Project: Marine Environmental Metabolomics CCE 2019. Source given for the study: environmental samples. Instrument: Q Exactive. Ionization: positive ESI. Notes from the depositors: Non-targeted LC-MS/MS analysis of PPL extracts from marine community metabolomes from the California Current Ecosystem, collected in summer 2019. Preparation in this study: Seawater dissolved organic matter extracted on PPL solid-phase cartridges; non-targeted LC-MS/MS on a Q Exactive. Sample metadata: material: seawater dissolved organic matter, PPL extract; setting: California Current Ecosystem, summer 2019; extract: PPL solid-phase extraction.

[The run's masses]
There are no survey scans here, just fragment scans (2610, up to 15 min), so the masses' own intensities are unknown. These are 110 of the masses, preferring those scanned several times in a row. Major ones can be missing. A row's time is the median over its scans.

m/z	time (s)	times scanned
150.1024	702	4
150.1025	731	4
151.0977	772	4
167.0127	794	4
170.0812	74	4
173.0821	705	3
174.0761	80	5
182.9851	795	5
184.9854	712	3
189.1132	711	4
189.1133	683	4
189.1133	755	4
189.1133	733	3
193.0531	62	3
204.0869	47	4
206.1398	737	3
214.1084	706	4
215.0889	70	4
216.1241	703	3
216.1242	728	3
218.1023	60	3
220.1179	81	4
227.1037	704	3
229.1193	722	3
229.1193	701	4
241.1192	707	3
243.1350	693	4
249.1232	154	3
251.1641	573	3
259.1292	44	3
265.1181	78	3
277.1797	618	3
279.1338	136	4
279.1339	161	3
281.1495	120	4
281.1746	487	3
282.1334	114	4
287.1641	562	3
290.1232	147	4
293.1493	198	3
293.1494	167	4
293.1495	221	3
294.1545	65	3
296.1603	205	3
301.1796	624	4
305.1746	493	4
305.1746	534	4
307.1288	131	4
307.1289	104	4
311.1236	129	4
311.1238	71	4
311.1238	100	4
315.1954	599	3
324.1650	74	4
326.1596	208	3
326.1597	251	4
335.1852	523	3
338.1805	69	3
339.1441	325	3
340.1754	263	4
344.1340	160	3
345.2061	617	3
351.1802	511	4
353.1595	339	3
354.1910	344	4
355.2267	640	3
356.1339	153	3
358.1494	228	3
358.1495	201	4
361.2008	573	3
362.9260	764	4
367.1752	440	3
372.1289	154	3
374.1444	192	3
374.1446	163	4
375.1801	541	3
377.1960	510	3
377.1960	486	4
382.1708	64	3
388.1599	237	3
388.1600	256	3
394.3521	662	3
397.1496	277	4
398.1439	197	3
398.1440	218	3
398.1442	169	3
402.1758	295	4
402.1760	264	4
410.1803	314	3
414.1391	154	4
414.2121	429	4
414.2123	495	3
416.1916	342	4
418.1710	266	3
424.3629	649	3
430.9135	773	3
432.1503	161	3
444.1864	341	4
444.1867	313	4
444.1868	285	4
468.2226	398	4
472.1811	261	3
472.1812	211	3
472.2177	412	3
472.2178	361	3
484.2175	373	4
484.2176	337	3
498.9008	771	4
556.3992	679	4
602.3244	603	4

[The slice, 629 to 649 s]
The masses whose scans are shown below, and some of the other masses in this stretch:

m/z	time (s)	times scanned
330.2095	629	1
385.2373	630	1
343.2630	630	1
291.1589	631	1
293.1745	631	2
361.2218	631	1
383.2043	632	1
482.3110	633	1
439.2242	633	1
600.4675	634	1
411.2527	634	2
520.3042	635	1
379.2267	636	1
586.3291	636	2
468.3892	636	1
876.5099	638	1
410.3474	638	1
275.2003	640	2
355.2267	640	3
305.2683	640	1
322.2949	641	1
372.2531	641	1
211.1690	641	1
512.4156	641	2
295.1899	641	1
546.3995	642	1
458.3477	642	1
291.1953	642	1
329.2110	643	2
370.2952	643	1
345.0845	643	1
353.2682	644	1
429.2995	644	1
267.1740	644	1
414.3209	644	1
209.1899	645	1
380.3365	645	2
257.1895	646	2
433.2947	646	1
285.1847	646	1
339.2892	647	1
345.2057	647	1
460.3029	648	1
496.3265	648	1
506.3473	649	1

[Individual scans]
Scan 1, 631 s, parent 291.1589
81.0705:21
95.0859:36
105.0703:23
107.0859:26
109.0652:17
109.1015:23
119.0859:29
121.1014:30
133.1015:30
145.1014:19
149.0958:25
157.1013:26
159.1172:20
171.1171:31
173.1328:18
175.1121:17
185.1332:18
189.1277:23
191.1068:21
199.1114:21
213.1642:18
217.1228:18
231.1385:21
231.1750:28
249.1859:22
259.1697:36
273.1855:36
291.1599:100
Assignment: Ion formula probably C17H23O4+.
Fragment ions: 81.0705 C6H9+; 95.0859 C7H11+; 105.0703 C8H9+; 107.0859 C8H11+; 109.0652 C7H9O+; 109.1015 C8H13+; 119.0859 C9H11+; 121.1014 C9H13+; 149.0958 C10H13O+; 159.1172 C12H15+; 171.1171 C13H15+; 173.1328 C13H17+; 175.1121 C12H15O+; 185.1332 C14H17+; 189.1277 C13H17O+; 191.1068 C12H15O2+; 199.1114 C14H15O+; 213.1642 C16H21+; 217.1228 C14H17O2+; 231.1385 C15H19O2+; 291.1599 C17H23O4+ precursor

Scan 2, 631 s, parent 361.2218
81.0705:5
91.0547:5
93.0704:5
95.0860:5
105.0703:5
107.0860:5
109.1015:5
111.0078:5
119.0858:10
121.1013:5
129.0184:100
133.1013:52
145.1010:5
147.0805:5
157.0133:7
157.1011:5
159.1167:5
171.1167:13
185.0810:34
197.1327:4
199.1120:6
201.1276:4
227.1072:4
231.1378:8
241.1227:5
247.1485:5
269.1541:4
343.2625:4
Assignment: [M+H]+ of C18H32O7; best candidate, uncertain: Tributyl citrate, CCCCOC(=O)CC(O)(CC(=O)OCCCC)C(=O)OCCCC.
Possible structures for C18H32O7 [M+H]+ (probability): Tributyl citrate, CCCCOC(=O)CC(O)(CC(=O)OCCCC)C(=O)OCCCC, p=0.63; tris(2-methylpropyl) 2-hydroxypropane-1,2,3-tricarboxylate, CC(C)COC(=O)CC(O)(CC(=O)OCC(C)C)C(=O)OCC(C)C, p=0.17; other, p=0.20
Fragment ions: 81.0705 C6H9+; 91.0547 C7H7+; 93.0704 C7H9+; 95.0860 C7H11+; 105.0703 C8H9+; 107.0860 C8H11+; 109.1015 C8H13+; 111.0078 C5H3O3+; 119.0858 C9H11+; 121.1013 C9H13+; 129.0184 C5H5O4+; 147.0805 C10H11O+; 157.0133 C6H5O5+; 159.1167 C12H15+; 171.1167 C13H15+; 185.0810 C9H13O4+; 197.1327 C15H17+; 231.1378 C15H19O2+

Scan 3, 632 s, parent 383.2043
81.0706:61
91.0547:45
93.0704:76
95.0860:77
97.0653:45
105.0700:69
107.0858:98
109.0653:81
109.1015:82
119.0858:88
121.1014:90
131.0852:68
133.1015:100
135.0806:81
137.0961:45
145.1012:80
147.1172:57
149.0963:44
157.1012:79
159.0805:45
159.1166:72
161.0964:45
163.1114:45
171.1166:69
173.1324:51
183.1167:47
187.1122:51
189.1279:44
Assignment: Appears at about the same time as scan 2, and the two masses fit one molecule, C18H32O7, as [M+H]+ there and [M+Na]+ here. Tentatively Tributyl citrate, CCCCOC(=O)CC(O)(CC(=O)OCCCC)C(=O)OCCCC or a related isomer (C18H32O7, [M+Na]+). Another ion of the same compound would help confirm this.
Fragment ions: 81.0706 C6H9+; 91.0547 C7H7+; 93.0704 C7H9+; 95.0860 C7H11+; 97.0653 C6H9O+; 105.0700 C8H9+; 107.0858 C8H11+; 109.0653 C7H9O+; 109.1015 C8H13+; 119.0858 C9H11+; 121.1014 C9H13+; 131.0852 C10H11+; 135.0806 C9H11O+; 137.0961 C9H13O+; 147.1172 C11H15+; 149.0963 C10H13O+; 159.0805 C11H11O+; 159.1166 C12H15+; 161.0964 C11H13O+; 163.1114 C11H15O+; 171.1166 C13H15+; 173.1324 C13H17+; 183.1167 C14H15+; 187.1122 C13H15O+; 189.1279 C13H17O+

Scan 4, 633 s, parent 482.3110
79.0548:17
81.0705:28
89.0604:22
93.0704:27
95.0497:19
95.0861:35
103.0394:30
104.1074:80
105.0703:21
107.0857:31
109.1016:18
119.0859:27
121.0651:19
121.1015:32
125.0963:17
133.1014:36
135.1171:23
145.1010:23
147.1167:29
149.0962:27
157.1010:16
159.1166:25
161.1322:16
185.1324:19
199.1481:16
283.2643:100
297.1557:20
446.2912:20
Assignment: Ion formula C26H44NO7+; adduct and structure open.
Fragment ions: 79.0548 C6H7+; 81.0705 C6H9+; 93.0704 C7H9+; 95.0497 C6H7O+; 95.0861 C7H11+; 103.0394 C4H7O3+; 104.1074 C5H14NO+; 105.0703 C8H9+; 107.0857 C8H11+; 109.1016 C8H13+; 119.0859 C9H11+; 121.0651 C8H9O+; 121.1015 C9H13+; 125.0963 C8H13O+; 135.1171 C10H15+; 147.1167 C11H15+; 149.0962 C10H13O+; 159.1166 C12H15+; 161.1322 C12H17+; 185.1324 C14H17+; 199.1481 C15H19+; 283.2643 C18H35O2+; 446.2912 C26H40NO5+

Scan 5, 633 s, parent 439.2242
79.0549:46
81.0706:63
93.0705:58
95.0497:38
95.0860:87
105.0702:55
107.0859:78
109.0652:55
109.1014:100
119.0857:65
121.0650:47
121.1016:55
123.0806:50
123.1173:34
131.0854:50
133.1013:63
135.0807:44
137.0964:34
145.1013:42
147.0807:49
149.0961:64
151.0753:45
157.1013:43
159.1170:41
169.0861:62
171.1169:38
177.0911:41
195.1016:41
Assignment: Formula candidates: C23H36O6P+, score 0.50. Fragments with one fitting formula: 171.1169 C13H15+, 159.1170 C12H15+, 149.0961 C10H13O+, 137.0964 C9H13O+, 135.0807 C9H11O+, 131.0854 C10H11+, 123.1173 C9H15+, 123.0806 C8H11O+, 121.1016 C9H13+, 121.0650 C8H9O+, 119.0857 C9H11+, 109.1014 C8H13+, 109.0652 C7H9O+, 107.0859 C8H11+, 105.0702 C8H9+, 95.0860 C7H11+, 95.0497 C6H7O+, 93.0705 C7H9+, 81.0706 C6H9+, 79.0549 C6H7+.

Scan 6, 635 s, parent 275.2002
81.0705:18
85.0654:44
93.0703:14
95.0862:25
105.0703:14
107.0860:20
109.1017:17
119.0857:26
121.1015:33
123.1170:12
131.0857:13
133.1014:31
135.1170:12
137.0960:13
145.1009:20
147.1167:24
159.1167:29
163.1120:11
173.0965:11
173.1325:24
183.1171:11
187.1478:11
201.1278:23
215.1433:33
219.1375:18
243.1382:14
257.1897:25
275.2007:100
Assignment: Ion formula C18H27O2+; adduct and structure open.
Possible structures for C18H26O2 [M+H]+ (probability): CC(=O)CCC=C(C)C=CC1C(C)=CC(=O)CC1(C)C, p=0.06; CC(=O)C=CC=C(C)C=CC1=C(C)C(O)CCC1(C)C, p=0.04; CC(=O)C=CC=C(C)C=CC12OC1(C)CCCC2(C)C, p=0.04; other, p=0.86
Fragment ions: 81.0705 C6H9+; 85.0654 C5H9O+; 93.0703 C7H9+; 95.0862 C7H11+; 105.0703 C8H9+; 107.0860 C8H11+; 109.1017 C8H13+; 119.0857 C9H11+; 121.1015 C9H13+; 123.1170 C9H15+; 131.0857 C10H11+; 135.1170 C10H15+; 137.0960 C9H13O+; 147.1167 C11H15+; 159.1167 C12H15+; 163.1120 C11H15O+; 173.1325 C13H17+; 187.1478 C14H19+; 201.1278 C14H17O+; 215.1433 C15H19O+; 219.1375 C14H19O2+; 257.1897 C18H25O+; 275.2007 C18H27O2+ precursor

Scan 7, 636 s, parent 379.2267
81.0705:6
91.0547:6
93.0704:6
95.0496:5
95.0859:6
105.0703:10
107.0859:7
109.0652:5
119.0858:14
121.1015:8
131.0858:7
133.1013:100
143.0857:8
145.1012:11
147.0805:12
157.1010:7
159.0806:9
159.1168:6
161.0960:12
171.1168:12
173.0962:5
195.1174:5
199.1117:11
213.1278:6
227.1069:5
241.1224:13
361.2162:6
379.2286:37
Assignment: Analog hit: FA 18:4;O | [M+H-H2O]+ | delta +104.0262 | +C7H4O. Ion formula C25H31O3+. The formula is firmer than the structure.
Fragment ions: 81.0705 C6H9+; 91.0547 C7H7+; 93.0704 C7H9+; 95.0496 C6H7O+; 95.0859 C7H11+; 105.0703 C8H9+; 107.0859 C8H11+; 109.0652 C7H9O+; 119.0858 C9H11+; 121.1015 C9H13+; 131.0858 C10H11+; 143.0857 C11H11+; 159.0806 C11H11O+; 159.1168 C12H15+; 171.1168 C13H15+; 199.1117 C14H15O+; 213.1278 C15H17O+; 227.1069 C15H15O2+; 241.1224 C16H17O2+; 361.2162 C25H29O2+; 379.2286 C25H31O3+ precursor

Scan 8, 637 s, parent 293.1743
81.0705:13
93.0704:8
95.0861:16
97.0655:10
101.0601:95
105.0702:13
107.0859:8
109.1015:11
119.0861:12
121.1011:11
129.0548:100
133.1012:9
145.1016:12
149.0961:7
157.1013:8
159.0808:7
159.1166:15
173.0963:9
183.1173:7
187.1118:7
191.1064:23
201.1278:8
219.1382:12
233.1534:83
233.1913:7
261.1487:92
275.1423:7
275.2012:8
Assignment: C17H25O4+; most likely C17H24O4 as [M+H]+. No structure assigned.
Possible structures for C17H24O4 [M+H]+ (probability): COC(=O)CCCC(=O)c1cc(C(C)C)c(OC)cc1C, p=0.11; methyl 5-(4-ethoxy-2,3,6-trimethylphenyl)-5-oxopentanoate, CCOc1cc(C)c(C(=O)CCCC(=O)OC)c(C)c1C, p=0.06; other, p=0.83
Fragment ions: 81.0705 C6H9+; 93.0704 C7H9+; 95.0861 C7H11+; 97.0655 C6H9O+; 101.0601 C5H9O2+; 105.0702 C8H9+; 107.0859 C8H11+; 109.1015 C8H13+; 119.0861 C9H11+; 121.1011 C9H13+; 129.0548 C6H9O3+; 149.0961 C10H13O+; 159.0808 C11H11O+; 159.1166 C12H15+; 183.1173 C14H15+; 187.1118 C13H15O+; 191.1064 C12H15O2+; 201.1278 C14H17O+; 219.1382 C14H19O2+; 233.1534 C15H21O2+; 261.1487 C16H21O3+

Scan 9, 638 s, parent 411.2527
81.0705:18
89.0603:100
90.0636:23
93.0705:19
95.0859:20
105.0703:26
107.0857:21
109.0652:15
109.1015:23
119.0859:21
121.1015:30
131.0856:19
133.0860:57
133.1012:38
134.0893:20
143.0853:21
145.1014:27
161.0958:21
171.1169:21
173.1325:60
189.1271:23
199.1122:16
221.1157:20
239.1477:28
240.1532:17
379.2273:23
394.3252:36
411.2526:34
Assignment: Ion formula C26H35O4+; adduct and structure open.
Fragment ions: 81.0705 C6H9+; 93.0705 C7H9+; 95.0859 C7H11+; 105.0703 C8H9+; 107.0857 C8H11+; 109.0652 C7H9O+; 109.1015 C8H13+; 119.0859 C9H11+; 121.1015 C9H13+; 131.0856 C10H11+; 143.0853 C11H11+; 161.0958 C11H13O+; 171.1169 C13H15+; 173.1325 C13H17+; 189.1271 C13H17O+; 199.1122 C14H15O+; 379.2273 C25H31O3+; 411.2526 C26H35O4+ precursor

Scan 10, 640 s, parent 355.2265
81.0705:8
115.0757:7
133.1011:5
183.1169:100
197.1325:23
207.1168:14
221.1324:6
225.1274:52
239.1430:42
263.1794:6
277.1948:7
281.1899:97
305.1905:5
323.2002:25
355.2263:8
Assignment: Ion formula C23H31O3+; adduct and structure open.
Fragment ions: 81.0705 C6H9+; 115.0757 C6H11O2+; 183.1169 C14H15+; 197.1325 C15H17+; 207.1168 C16H15+; 221.1324 C17H17+; 225.1274 C16H17O+; 239.1430 C17H19O+; 263.1794 C20H23+; 277.1948 C21H25+; 281.1899 C20H25O+; 305.1905 C22H25O+; 323.2002 C22H27O2+; 355.2263 C23H31O3+ precursor

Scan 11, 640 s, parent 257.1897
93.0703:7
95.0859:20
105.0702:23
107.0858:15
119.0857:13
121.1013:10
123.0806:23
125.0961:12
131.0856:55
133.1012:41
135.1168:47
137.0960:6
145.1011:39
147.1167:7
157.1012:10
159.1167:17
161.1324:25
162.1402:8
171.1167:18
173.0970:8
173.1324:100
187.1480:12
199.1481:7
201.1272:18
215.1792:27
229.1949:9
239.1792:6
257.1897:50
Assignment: Ion formula C18H25O+; adduct and structure open.
Fragment ions: 93.0703 C7H9+; 95.0859 C7H11+; 105.0702 C8H9+; 107.0858 C8H11+; 119.0857 C9H11+; 121.1013 C9H13+; 123.0806 C8H11O+; 125.0961 C8H13O+; 131.0856 C10H11+; 135.1168 C10H15+; 137.0960 C9H13O+; 147.1167 C11H15+; 159.1167 C12H15+; 161.1324 C12H17+; 171.1167 C13H15+; 173.1324 C13H17+; 187.1480 C14H19+; 199.1481 C15H19+; 201.1272 C14H17O+; 215.1792 C16H23+; 229.1949 C17H25+; 239.1792 C18H23+; 257.1897 C18H25O+ precursor

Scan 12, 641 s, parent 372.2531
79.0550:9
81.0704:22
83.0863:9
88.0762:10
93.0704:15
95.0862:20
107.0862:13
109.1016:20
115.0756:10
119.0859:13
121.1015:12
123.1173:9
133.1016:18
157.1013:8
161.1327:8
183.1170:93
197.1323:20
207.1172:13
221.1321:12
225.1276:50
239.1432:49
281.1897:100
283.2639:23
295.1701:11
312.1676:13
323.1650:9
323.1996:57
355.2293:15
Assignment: C23H34NO3+; most likely C23H30O3 as [M+NH4]+. No structure assigned.
Fragment ions: 79.0550 C6H7+; 81.0704 C6H9+; 83.0863 C6H11+; 93.0704 C7H9+; 95.0862 C7H11+; 107.0862 C8H11+; 109.1016 C8H13+; 115.0756 C6H11O2+; 119.0859 C9H11+; 121.1015 C9H13+; 123.1173 C9H15+; 161.1327 C12H17+; 183.1170 C14H15+; 197.1323 C15H17+; 225.1276 C16H17O+; 239.1432 C17H19O+; 281.1897 C20H25O+; 295.1701 C20H23O2+

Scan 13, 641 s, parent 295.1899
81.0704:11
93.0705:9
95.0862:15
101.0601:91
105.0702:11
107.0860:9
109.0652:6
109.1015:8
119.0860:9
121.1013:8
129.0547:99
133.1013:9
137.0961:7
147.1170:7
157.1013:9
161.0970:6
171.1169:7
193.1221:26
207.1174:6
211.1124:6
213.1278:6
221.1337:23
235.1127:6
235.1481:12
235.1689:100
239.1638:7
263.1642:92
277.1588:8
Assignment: C17H27O4+; most likely C17H26O4 as [M+H]+. No structure assigned.
Fragment ions: 81.0704 C6H9+; 93.0705 C7H9+; 95.0862 C7H11+; 101.0601 C5H9O2+; 105.0702 C8H9+; 107.0860 C8H11+; 109.0652 C7H9O+; 109.1015 C8H13+; 119.0860 C9H11+; 121.1013 C9H13+; 129.0547 C6H9O3+; 137.0961 C9H13O+; 147.1170 C11H15+; 161.0970 C11H13O+; 193.1221 C12H17O2+; 207.1174 C16H15+; 211.1124 C15H15O+; 213.1278 C15H17O+; 235.1689 C15H23O2+; 239.1638 C14H23O3+; 263.1642 C16H23O3+

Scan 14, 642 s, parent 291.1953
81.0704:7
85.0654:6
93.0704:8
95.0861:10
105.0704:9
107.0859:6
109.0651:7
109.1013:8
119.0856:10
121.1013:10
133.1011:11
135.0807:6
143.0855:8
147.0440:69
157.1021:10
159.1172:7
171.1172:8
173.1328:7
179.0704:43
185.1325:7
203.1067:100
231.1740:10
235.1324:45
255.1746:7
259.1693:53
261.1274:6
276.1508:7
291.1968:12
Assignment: Ion formula C18H27O3+; adduct and structure open.
Fragment ions: 81.0704 C6H9+; 85.0654 C5H9O+; 93.0704 C7H9+; 95.0861 C7H11+; 105.0704 C8H9+; 107.0859 C8H11+; 109.0651 C7H9O+; 109.1013 C8H13+; 119.0856 C9H11+; 121.1013 C9H13+; 135.0807 C9H11O+; 143.0855 C11H11+; 147.0440 C9H7O2+; 159.1172 C12H15+; 171.1172 C13H15+; 173.1328 C13H17+; 179.0704 C10H11O3+; 185.1325 C14H17+; 203.1067 C13H15O2+; 231.1740 C16H23O+; 255.1746 C18H23O+; 259.1693 C17H23O2+; 291.1968 C18H27O3+ precursor

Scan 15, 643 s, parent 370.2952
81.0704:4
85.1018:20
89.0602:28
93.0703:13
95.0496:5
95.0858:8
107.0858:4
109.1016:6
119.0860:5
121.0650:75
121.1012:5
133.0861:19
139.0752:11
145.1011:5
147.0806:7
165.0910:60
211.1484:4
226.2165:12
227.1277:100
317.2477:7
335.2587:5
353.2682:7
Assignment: C21H40NO4+; most likely C21H36O4 as [M+NH4]+. No structure assigned. Class: Phenol ethers.
Possible structures for C21H36O4 [M+NH4]+ (probability): CCCCCCC(C)(C)c1ccc(OCCOCCOCCO)cc1, p=0.29; other, p=0.71
Fragment ions: 81.0704 C6H9+; 85.1018 C6H13+; 93.0703 C7H9+; 95.0496 C6H7O+; 95.0858 C7H11+; 107.0858 C8H11+; 109.1016 C8H13+; 119.0860 C9H11+; 121.0650 C8H9O+; 121.1012 C9H13+; 139.0752 C8H11O2+; 147.0806 C10H11O+; 165.0910 C10H13O2+; 226.2165 C14H28NO+; 227.1277 C12H19O4+; 317.2477 C21H33O2+; 335.2587 C21H35O3+; 353.2682 C21H37O4+

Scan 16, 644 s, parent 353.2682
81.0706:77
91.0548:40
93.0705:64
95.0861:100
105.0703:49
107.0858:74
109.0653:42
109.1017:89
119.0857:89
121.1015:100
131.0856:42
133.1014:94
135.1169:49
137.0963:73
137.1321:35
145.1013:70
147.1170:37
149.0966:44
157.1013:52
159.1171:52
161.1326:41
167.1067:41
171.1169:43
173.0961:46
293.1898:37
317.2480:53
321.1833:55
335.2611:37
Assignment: Elutes with scan 15, and the two masses fit one molecule, C21H36O4, as [M+NH4]+ there and [M+H]+ here. The ion is then C21H37O4+.
Fragment ions: 81.0706 C6H9+; 91.0548 C7H7+; 93.0705 C7H9+; 95.0861 C7H11+; 105.0703 C8H9+; 107.0858 C8H11+; 109.0653 C7H9O+; 109.1017 C8H13+; 119.0857 C9H11+; 121.1015 C9H13+; 131.0856 C10H11+; 135.1169 C10H15+; 137.0963 C9H13O+; 137.1321 C10H17+; 147.1170 C11H15+; 149.0966 C10H13O+; 159.1171 C12H15+; 161.1326 C12H17+; 167.1067 C10H15O2+; 171.1169 C13H15+; 317.2480 C21H33O2+

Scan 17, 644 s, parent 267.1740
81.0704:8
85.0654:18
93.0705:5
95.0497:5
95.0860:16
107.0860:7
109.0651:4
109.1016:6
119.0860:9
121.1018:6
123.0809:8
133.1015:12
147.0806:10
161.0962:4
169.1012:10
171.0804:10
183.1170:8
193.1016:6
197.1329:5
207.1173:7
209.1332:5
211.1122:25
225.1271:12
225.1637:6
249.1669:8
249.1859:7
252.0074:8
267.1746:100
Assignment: Ion formula C19H23O+; adduct and structure open.
Fragment ions: 81.0704 C6H9+; 85.0654 C5H9O+; 93.0705 C7H9+; 95.0497 C6H7O+; 95.0860 C7H11+; 107.0860 C8H11+; 109.0651 C7H9O+; 109.1016 C8H13+; 119.0860 C9H11+; 121.1018 C9H13+; 123.0809 C8H11O+; 147.0806 C10H11O+; 161.0962 C11H13O+; 169.1012 C13H13+; 171.0804 C12H11O+; 183.1170 C14H15+; 193.1016 C15H13+; 197.1329 C15H17+; 207.1173 C16H15+; 209.1332 C16H17+; 211.1122 C15H15O+; 225.1271 C16H17O+; 225.1637 C17H21+; 267.1746 C19H23O+ precursor

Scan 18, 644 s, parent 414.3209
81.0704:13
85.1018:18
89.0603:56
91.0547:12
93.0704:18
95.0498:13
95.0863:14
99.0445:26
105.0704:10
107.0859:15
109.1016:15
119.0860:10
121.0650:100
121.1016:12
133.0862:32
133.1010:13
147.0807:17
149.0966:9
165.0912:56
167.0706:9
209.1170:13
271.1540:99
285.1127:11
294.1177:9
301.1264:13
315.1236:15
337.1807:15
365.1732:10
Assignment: Ion formula C23H44NO5+; adduct and structure open.
Fragment ions: 81.0704 C6H9+; 85.1018 C6H13+; 91.0547 C7H7+; 93.0704 C7H9+; 95.0498 C6H7O+; 95.0863 C7H11+; 99.0445 C5H7O2+; 105.0704 C8H9+; 107.0859 C8H11+; 109.1016 C8H13+; 119.0860 C9H11+; 121.0650 C8H9O+; 121.1016 C9H13+; 147.0807 C10H11O+; 149.0966 C10H13O+; 165.0912 C10H13O2+; 167.0706 C9H11O3+; 209.1170 C12H17O3+; 271.1540 C14H23O5+

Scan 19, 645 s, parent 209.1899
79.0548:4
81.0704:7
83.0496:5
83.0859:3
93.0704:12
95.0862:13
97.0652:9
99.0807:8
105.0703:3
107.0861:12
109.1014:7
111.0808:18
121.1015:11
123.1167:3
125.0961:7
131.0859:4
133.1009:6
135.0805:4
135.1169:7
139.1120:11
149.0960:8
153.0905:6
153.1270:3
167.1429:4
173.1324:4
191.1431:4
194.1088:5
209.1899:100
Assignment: Ion formula C14H25O+; adduct and structure open.
Fragment ions: 79.0548 C6H7+; 81.0704 C6H9+; 83.0496 C5H7O+; 83.0859 C6H11+; 93.0704 C7H9+; 95.0862 C7H11+; 97.0652 C6H9O+; 99.0807 C6H11O+; 105.0703 C8H9+; 107.0861 C8H11+; 109.1014 C8H13+; 111.0808 C7H11O+; 121.1015 C9H13+; 123.1167 C9H15+; 125.0961 C8H13O+; 135.1169 C10H15+; 139.1120 C9H15O+; 153.1270 C10H17O+; 167.1429 C11H19O+; 209.1899 C14H25O+ precursor

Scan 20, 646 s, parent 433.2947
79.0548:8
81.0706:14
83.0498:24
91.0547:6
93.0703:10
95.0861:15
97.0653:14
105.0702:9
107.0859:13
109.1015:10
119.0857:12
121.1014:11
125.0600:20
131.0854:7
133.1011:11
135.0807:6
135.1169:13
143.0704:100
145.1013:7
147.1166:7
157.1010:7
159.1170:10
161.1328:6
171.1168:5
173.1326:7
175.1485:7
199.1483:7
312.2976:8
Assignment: Ion formula C26H41O5+; adduct and structure open.
Fragment ions: 79.0548 C6H7+; 81.0706 C6H9+; 83.0498 C5H7O+; 91.0547 C7H7+; 93.0703 C7H9+; 95.0861 C7H11+; 97.0653 C6H9O+; 105.0702 C8H9+; 107.0859 C8H11+; 109.1015 C8H13+; 119.0857 C9H11+; 121.1014 C9H13+; 125.0600 C7H9O2+; 131.0854 C10H11+; 135.0807 C9H11O+; 135.1169 C10H15+; 143.0704 C7H11O3+; 147.1166 C11H15+; 159.1170 C12H15+; 161.1328 C12H17+; 171.1168 C13H15+; 173.1326 C13H17+; 175.1485 C13H19+; 199.1483 C15H19+

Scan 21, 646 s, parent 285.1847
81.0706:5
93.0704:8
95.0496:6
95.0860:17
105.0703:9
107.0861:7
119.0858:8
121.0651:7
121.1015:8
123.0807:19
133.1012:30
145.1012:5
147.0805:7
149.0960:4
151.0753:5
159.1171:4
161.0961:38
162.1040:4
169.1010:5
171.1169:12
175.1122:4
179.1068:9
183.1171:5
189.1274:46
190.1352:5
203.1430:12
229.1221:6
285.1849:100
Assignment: Ion formula C19H25O2+; adduct and structure open.
Fragment ions: 81.0706 C6H9+; 93.0704 C7H9+; 95.0496 C6H7O+; 95.0860 C7H11+; 105.0703 C8H9+; 107.0861 C8H11+; 119.0858 C9H11+; 121.0651 C8H9O+; 121.1015 C9H13+; 123.0807 C8H11O+; 147.0805 C10H11O+; 149.0960 C10H13O+; 151.0753 C9H11O2+; 159.1171 C12H15+; 161.0961 C11H13O+; 169.1010 C13H13+; 171.1169 C13H15+; 175.1122 C12H15O+; 179.1068 C11H15O2+; 183.1171 C14H15+; 189.1274 C13H17O+; 190.1352 C13H18O+•; 203.1430 C14H19O+; 229.1221 C15H17O2+; 285.1849 C19H25O2+ precursor

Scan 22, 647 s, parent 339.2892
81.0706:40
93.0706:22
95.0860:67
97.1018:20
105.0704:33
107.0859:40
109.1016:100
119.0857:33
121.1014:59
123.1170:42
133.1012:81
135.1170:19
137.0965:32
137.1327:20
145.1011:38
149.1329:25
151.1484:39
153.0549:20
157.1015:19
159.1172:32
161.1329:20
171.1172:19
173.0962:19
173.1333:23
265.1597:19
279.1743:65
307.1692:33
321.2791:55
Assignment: Ion formula C21H39O3+; adduct and structure open.
Fragment ions: 81.0706 C6H9+; 93.0706 C7H9+; 95.0860 C7H11+; 97.1018 C7H13+; 105.0704 C8H9+; 107.0859 C8H11+; 109.1016 C8H13+; 119.0857 C9H11+; 121.1014 C9H13+; 123.1170 C9H15+; 135.1170 C10H15+; 137.0965 C9H13O+; 137.1327 C10H17+; 149.1329 C11H17+; 151.1484 C11H19+; 159.1172 C12H15+; 161.1329 C12H17+; 171.1172 C13H15+; 173.1333 C13H17+; 321.2791 C21H37O2+

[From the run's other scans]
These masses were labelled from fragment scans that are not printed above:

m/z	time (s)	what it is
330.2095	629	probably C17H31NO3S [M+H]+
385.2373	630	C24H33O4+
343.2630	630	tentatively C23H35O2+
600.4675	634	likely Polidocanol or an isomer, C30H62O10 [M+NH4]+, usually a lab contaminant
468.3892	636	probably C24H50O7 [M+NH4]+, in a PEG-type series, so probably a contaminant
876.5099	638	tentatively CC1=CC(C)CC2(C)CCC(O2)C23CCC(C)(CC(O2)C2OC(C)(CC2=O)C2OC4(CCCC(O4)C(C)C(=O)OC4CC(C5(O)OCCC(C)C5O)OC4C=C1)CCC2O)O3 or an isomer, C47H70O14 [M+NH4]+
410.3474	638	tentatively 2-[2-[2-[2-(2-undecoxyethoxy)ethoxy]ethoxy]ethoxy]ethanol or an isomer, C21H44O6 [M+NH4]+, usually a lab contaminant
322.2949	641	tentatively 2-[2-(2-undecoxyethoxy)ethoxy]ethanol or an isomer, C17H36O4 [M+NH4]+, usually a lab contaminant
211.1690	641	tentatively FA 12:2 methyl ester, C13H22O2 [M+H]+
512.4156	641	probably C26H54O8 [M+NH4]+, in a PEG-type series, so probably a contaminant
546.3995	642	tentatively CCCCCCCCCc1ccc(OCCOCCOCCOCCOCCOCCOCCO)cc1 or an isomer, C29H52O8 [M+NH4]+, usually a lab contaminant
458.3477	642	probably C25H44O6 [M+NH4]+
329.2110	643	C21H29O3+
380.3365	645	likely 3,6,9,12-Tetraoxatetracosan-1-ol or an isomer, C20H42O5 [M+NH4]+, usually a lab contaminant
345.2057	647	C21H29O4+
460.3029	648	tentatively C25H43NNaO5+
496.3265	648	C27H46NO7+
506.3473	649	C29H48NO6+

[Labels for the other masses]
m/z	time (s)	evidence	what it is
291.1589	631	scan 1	tentatively C17H23O4+
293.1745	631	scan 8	probably C17H24O4 [M+H]+
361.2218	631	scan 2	tentatively Tributyl citrate, C18H32O7 [M+H]+, usually a lab contaminant
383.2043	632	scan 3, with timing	probably [M+Na]+ of the molecule that gives 361.2218 (tentatively Tributyl citrate), usually a lab contaminant
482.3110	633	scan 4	C26H44NO7+
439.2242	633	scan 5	unknown
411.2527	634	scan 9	C26H35O4+
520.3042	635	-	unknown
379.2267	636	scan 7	C25H31O3+
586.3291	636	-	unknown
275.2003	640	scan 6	C18H27O2+
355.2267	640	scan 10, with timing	probably [M+H]+ of the molecule that gives 372.2531 (C23H30O3)
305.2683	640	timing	probably [M+H]+ of the molecule that gives 322.2949 (tentatively 2-[2-(2-undecoxyethoxy)ethoxy]ethanol or an isomer), usually a lab contaminant
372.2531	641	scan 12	probably C23H30O3 [M+NH4]+
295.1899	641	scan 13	probably C17H26O4 [M+H]+
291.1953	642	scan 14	C18H27O3+
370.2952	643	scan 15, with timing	probably [M+NH4]+ of the molecule that gives 353.2682 (C21H36O4)
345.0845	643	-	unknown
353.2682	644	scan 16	probably C21H36O4 [M+H]+
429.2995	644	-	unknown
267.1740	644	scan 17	C19H23O+
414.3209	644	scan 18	C23H44NO5+
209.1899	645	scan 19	C14H25O+
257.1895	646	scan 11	C18H25O+
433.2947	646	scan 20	C26H41O5+
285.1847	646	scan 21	C19H25O2+
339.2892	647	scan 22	C21H39O3+

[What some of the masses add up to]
- At 631 s, 2 masses probably come from one molecule, tentatively Tributyl citrate (C18H32O7), usually a lab contaminant: 361.2218 [M+H]+ and 383.2043 [M+Na]+.
- At 641 s, 2 masses probably come from one molecule, tentatively 2-[2-(2-undecoxyethoxy)ethoxy]ethanol or an isomer (C17H36O4), usually a lab contaminant: 322.2949 [M+NH4]+ and 305.2683 [M+H]+.
- At 641 s, 2 masses probably come from one molecule, C23H30O3: 372.2531 [M+NH4]+ and 355.2267 [M+H]+.
- At 644 s, 2 masses probably come from one molecule, C21H36O4: 353.2682 [M+H]+ and 370.2952 [M+NH4]+.